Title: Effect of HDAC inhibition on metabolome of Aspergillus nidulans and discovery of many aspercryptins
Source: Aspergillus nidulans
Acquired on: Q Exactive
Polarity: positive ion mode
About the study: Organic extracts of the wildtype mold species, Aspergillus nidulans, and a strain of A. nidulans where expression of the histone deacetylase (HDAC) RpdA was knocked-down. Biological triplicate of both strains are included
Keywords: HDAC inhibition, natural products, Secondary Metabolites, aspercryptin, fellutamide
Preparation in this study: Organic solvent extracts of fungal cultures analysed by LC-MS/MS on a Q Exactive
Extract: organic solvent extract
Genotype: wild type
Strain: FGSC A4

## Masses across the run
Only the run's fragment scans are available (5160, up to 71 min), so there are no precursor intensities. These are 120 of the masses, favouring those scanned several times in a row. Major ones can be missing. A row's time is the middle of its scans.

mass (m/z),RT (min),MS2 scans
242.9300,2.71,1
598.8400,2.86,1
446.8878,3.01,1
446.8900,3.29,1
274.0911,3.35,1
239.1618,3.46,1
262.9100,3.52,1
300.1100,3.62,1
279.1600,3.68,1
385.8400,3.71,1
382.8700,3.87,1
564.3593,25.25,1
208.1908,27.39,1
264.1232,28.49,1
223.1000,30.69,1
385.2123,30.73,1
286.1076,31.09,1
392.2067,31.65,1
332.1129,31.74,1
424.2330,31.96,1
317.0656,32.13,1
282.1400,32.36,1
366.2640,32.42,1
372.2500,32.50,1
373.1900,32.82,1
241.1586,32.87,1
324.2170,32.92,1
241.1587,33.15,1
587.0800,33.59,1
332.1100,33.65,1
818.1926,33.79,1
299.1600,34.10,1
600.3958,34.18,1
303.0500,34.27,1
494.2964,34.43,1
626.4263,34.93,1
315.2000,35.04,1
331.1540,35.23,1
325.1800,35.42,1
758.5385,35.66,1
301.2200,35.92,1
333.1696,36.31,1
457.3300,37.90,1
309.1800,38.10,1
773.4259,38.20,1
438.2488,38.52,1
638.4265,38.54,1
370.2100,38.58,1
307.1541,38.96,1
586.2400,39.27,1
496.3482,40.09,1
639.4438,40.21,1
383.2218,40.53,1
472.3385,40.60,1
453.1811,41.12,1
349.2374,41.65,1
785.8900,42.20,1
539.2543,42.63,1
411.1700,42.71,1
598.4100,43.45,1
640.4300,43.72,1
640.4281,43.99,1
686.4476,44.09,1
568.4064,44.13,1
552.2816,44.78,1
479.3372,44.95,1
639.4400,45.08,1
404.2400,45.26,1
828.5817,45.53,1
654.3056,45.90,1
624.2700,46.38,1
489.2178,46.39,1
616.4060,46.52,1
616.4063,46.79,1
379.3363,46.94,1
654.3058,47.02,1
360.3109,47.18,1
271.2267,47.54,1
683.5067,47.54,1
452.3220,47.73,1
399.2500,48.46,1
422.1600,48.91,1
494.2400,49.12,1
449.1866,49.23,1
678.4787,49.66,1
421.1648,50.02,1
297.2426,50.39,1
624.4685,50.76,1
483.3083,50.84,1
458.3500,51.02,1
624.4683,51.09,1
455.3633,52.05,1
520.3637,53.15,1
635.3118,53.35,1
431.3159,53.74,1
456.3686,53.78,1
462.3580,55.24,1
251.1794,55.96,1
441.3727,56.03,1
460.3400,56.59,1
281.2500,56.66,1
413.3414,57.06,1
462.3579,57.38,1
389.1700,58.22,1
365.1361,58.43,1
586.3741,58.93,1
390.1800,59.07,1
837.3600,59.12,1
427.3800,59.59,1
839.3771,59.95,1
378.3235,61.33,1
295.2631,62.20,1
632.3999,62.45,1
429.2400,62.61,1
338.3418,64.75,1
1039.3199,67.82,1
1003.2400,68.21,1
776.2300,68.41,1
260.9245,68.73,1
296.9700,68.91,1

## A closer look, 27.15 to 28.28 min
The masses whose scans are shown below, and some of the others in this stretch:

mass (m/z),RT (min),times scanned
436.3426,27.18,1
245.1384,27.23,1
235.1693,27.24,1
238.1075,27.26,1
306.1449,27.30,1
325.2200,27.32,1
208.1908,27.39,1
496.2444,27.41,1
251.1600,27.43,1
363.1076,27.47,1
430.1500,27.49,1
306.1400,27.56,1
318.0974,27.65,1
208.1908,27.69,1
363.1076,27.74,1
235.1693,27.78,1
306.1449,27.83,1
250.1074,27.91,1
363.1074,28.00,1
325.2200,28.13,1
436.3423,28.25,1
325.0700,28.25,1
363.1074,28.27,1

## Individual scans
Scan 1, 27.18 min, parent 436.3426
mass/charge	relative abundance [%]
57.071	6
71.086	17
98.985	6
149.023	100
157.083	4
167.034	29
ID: Ion C26H46NO4+, likely [M+NH4]+ of C26H42O4; structure open. Estimated probability 0.93.
Peak assignments:
  57.071 C4H9+
  71.086 C5H11+
  149.023 C8H5O3+
  167.034 C8H7O4+
Structure candidates for C26H42O4 [M+NH4]+, most likely first:
  Dinonyl phthalate, CCCCCCCCCOC(=O)c1ccccc1C(=O)OCCCCCCCCC, p=0.11
  Octyl decyl phthalate, CCCCCCCCCCOC(=O)c1ccccc1C(=O)OCCCCCCCC, p=0.05
  1-O-heptyl 2-O-undecyl benzene-1,2-dicarboxylate, CCCCCCCCCCCOC(=O)c1ccccc1C(=O)OCCCCCCC, p=0.04
  bis(2-ethylheptyl) benzene-1,2-dicarboxylate, CCCCCC(CC)COC(=O)c1ccccc1C(=O)OCC(CC)CCCCC, p=0.03
  not listed, p=0.77

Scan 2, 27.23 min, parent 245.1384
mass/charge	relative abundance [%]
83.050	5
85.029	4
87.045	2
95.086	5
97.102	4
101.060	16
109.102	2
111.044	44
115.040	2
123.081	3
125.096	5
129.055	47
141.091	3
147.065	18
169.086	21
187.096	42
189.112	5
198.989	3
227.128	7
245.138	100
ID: Composition C12H21O5+; not identified further. Estimated probability 0.99.
Peak assignments:
  83.050 C5H7O+
  85.029 C4H5O2+
  87.045 C4H7O2+
  95.086 C7H11+
  97.102 C7H13+
  101.060 C5H9O2+
  109.102 C8H13+
  111.044 C6H7O2+
  115.040 C5H7O3+
  123.081 C8H11O+
  125.096 C8H13O+
  129.055 C6H9O3+
  141.091 C8H13O2+
  147.065 C6H11O4+ loss of C6H10O
  169.086 C9H13O3+ loss of C3H8O2
  187.096 C9H15O4+ loss of C3H6O
  189.112 C9H17O4+ loss of C3H4O
  227.128 C12H19O4+ loss of H2O
  245.138 C12H21O5+ (precursor)

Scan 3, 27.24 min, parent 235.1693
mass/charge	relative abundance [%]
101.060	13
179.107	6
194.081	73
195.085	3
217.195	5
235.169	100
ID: Ion C15H23O2+, likely [M+H]+ of C15H22O2; structure open.

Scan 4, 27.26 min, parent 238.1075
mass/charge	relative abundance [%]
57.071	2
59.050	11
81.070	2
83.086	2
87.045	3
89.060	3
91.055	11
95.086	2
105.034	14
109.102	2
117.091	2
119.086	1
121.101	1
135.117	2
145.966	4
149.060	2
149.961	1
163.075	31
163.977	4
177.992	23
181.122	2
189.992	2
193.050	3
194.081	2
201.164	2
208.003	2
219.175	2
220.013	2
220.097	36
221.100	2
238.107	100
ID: Composition C12H16NO4+; not identified further. Estimated probability 1.00.
Peak assignments:
  57.071 C4H9+
  59.050 C3H7O+
  81.070 C6H9+
  83.086 C6H11+
  87.045 C4H7O2+
  89.060 C4H9O2+
  91.055 C7H7+
  95.086 C7H11+
  105.034 C7H5O+
  109.102 C8H13+
  117.091 C6H13O2+
  119.086 C9H11+
  121.101 C9H13+
  135.117 C10H15+
  149.060 C9H9O2+ loss of C3H7NO2
  163.075 C10H11O2+ loss of C2H5NO2
  193.050 C10H9O4+ loss of C2H7N
  194.081 C10H12NO3+ loss of C2H4O
  220.097 C12H14NO3+ loss of H2O
  238.107 C12H16NO4+ (precursor)

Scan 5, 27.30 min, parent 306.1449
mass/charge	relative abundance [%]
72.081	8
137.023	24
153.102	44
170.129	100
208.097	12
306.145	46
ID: Ion C15H20N3O4+, likely [M+H]+ of C15H19N3O4; structure open. Estimated probability 0.74.
Peak assignments:
  72.081 C4H10N+
  137.023 C7H5O3+
  153.102 C8H13N2O+
  170.129 C8H16N3O+
  208.097 C11H14NO3+ loss of C4H6N2O
  306.145 C15H20N3O4+ (precursor)

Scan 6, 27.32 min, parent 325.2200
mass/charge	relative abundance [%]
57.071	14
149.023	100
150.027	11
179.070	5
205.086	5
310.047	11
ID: Ion C18H30NO4+, likely [M+NH4]+ of C18H26O4; structure open. Estimated probability 0.82. Class: Benzene and substituted derivatives. What was isolated is the M+1 isotope of that ion.

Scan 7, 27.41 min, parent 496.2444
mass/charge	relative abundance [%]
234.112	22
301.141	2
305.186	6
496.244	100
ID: Best ion formula, uncertain: C27H34N3O6+. Estimated probability 0.77.
Peak assignments:
  234.112 C13H16NO3+
  301.141 C13H21N2O6+
  305.186 C17H25N2O3+
  496.244 C27H34N3O6+ (precursor)

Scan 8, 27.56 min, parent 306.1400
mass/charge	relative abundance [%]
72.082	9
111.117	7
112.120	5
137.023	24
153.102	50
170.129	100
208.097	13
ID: Low-mass fragments fit 72.082 C4H10N+. Formula: undetermined. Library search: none.

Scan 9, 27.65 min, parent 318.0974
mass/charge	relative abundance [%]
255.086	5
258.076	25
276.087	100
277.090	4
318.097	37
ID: Best ion formula, uncertain: C16H16NO6+. Estimated probability 0.65.
Peak assignments:
  258.076 C14H12NO4+ loss of C2H4O2
  276.087 C14H14NO5+ loss of C2H2O
  318.097 C16H16NO6+ (precursor)

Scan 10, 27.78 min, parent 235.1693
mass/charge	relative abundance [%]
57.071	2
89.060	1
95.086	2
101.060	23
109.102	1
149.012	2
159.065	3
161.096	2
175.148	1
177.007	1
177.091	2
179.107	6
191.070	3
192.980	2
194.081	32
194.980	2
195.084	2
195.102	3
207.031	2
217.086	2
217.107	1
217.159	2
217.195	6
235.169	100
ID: Ion C15H23O2+, likely [M+H]+ of C15H22O2; structure open.

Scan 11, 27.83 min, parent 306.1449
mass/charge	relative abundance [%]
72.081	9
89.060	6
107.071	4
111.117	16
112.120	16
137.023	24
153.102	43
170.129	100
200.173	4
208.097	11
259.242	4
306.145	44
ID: Ion C15H20N3O4+, likely [M+H]+ of C15H19N3O4; structure open. Estimated probability 0.75.
Peak assignments:
  72.081 C4H10N+
  107.071 C4H11O3+
  111.117 C8H15+
  137.023 C7H5O3+
  153.102 C8H13N2O+
  170.129 C8H16N3O+
  208.097 C11H14NO3+ loss of C4H6N2O
  306.145 C15H20N3O4+ (precursor)

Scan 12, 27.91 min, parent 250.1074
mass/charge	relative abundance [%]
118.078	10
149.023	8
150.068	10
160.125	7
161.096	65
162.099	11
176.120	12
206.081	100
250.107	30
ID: Best ion formula, uncertain: C13H16NO4+. Estimated probability 0.51.
Peak assignments:
  118.078 C9H10+•
  149.023 C8H5O3+
  161.096 C11H13O+ loss of C2H3NO3
  176.120 C12H16O+•
  206.081 C11H12NO3+ loss of C2H4O
  250.107 C13H16NO4+ (precursor)

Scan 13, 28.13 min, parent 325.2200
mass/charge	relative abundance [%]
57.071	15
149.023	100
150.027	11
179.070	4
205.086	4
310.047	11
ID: [M+NH4]+ of C18H26O4; a weak lead is Dipentyl phthalate, CCCCCOC(=O)c1ccccc1C(=O)OCCCCC or something close to it. What was isolated is the M+1 isotope of that ion. Estimated probability 0.59.

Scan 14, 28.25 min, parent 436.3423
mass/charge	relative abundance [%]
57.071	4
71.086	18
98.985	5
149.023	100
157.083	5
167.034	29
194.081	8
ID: Ion C26H46NO4+, likely [M+NH4]+ of C26H42O4; structure open. Estimated probability 0.92.
Peak assignments:
  57.071 C4H9+
  71.086 C5H11+
  149.023 C8H5O3+
  167.034 C8H7O4+
  194.081 C10H12NO3+
Structure candidates for C26H42O4 [M+NH4]+, most likely first:
  Dinonyl phthalate, CCCCCCCCCOC(=O)c1ccccc1C(=O)OCCCCCCCCC, p=0.11
  Octyl decyl phthalate, CCCCCCCCCCOC(=O)c1ccccc1C(=O)OCCCCCCCC, p=0.05
  1-O-heptyl 2-O-undecyl benzene-1,2-dicarboxylate, CCCCCCCCCCCOC(=O)c1ccccc1C(=O)OCCCCCCC, p=0.04
  bis(2-ethylheptyl) benzene-1,2-dicarboxylate, CCCCCC(CC)COC(=O)c1ccccc1C(=O)OCC(CC)CCCCC, p=0.03
  not listed, p=0.77

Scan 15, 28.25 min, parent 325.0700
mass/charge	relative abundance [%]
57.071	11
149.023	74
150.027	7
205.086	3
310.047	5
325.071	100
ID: Low-mass fragments fit 57.071 C4H9+. Tentative formulas, best first: C18H13O6+ 0.68; C12H14N4O5P+ 0.14. If right, neutral C18H12O6, [M+H]+. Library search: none.

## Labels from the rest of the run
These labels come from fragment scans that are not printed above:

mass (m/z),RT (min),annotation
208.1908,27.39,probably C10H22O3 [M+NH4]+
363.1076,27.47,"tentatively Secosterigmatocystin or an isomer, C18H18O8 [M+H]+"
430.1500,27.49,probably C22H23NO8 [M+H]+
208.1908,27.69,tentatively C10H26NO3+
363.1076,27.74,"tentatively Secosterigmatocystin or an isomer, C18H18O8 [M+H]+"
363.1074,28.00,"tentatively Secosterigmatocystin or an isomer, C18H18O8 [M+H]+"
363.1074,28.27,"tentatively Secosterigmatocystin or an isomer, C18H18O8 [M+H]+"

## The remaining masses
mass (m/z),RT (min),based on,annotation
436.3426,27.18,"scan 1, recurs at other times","probably C26H42O4 [M+NH4]+ (perhaps background, or a peak's tail)"
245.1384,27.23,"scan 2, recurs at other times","C12H21O5+ (perhaps background, or a peak's tail)"
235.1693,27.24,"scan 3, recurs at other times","probably C15H22O2 [M+H]+ (perhaps background, or a peak's tail)"
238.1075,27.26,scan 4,C12H16NO4+
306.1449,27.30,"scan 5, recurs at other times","probably C15H19N3O4 [M+H]+ (perhaps background, or a peak's tail)"
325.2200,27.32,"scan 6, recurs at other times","perhaps an isotope peak of C18H30NO4+ (perhaps background, or a peak's tail)"
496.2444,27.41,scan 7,tentatively C27H34N3O6+
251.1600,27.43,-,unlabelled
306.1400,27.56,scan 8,unlabelled
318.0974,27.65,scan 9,tentatively C16H16NO6+
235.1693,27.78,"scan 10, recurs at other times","probably C15H22O2 [M+H]+ (perhaps background, or a peak's tail)"
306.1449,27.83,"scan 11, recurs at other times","probably C15H19N3O4 [M+H]+ (perhaps background, or a peak's tail)"
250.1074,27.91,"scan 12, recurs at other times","tentatively C13H16NO4+ (perhaps background, or a peak's tail)"
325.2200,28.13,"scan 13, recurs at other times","perhaps an isotope peak of C18H30NO4+ (perhaps background, or a peak's tail)"
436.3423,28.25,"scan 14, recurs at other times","probably C26H42O4 [M+NH4]+ (perhaps background, or a peak's tail)"
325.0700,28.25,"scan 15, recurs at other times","unlabelled (perhaps background, or a peak's tail)"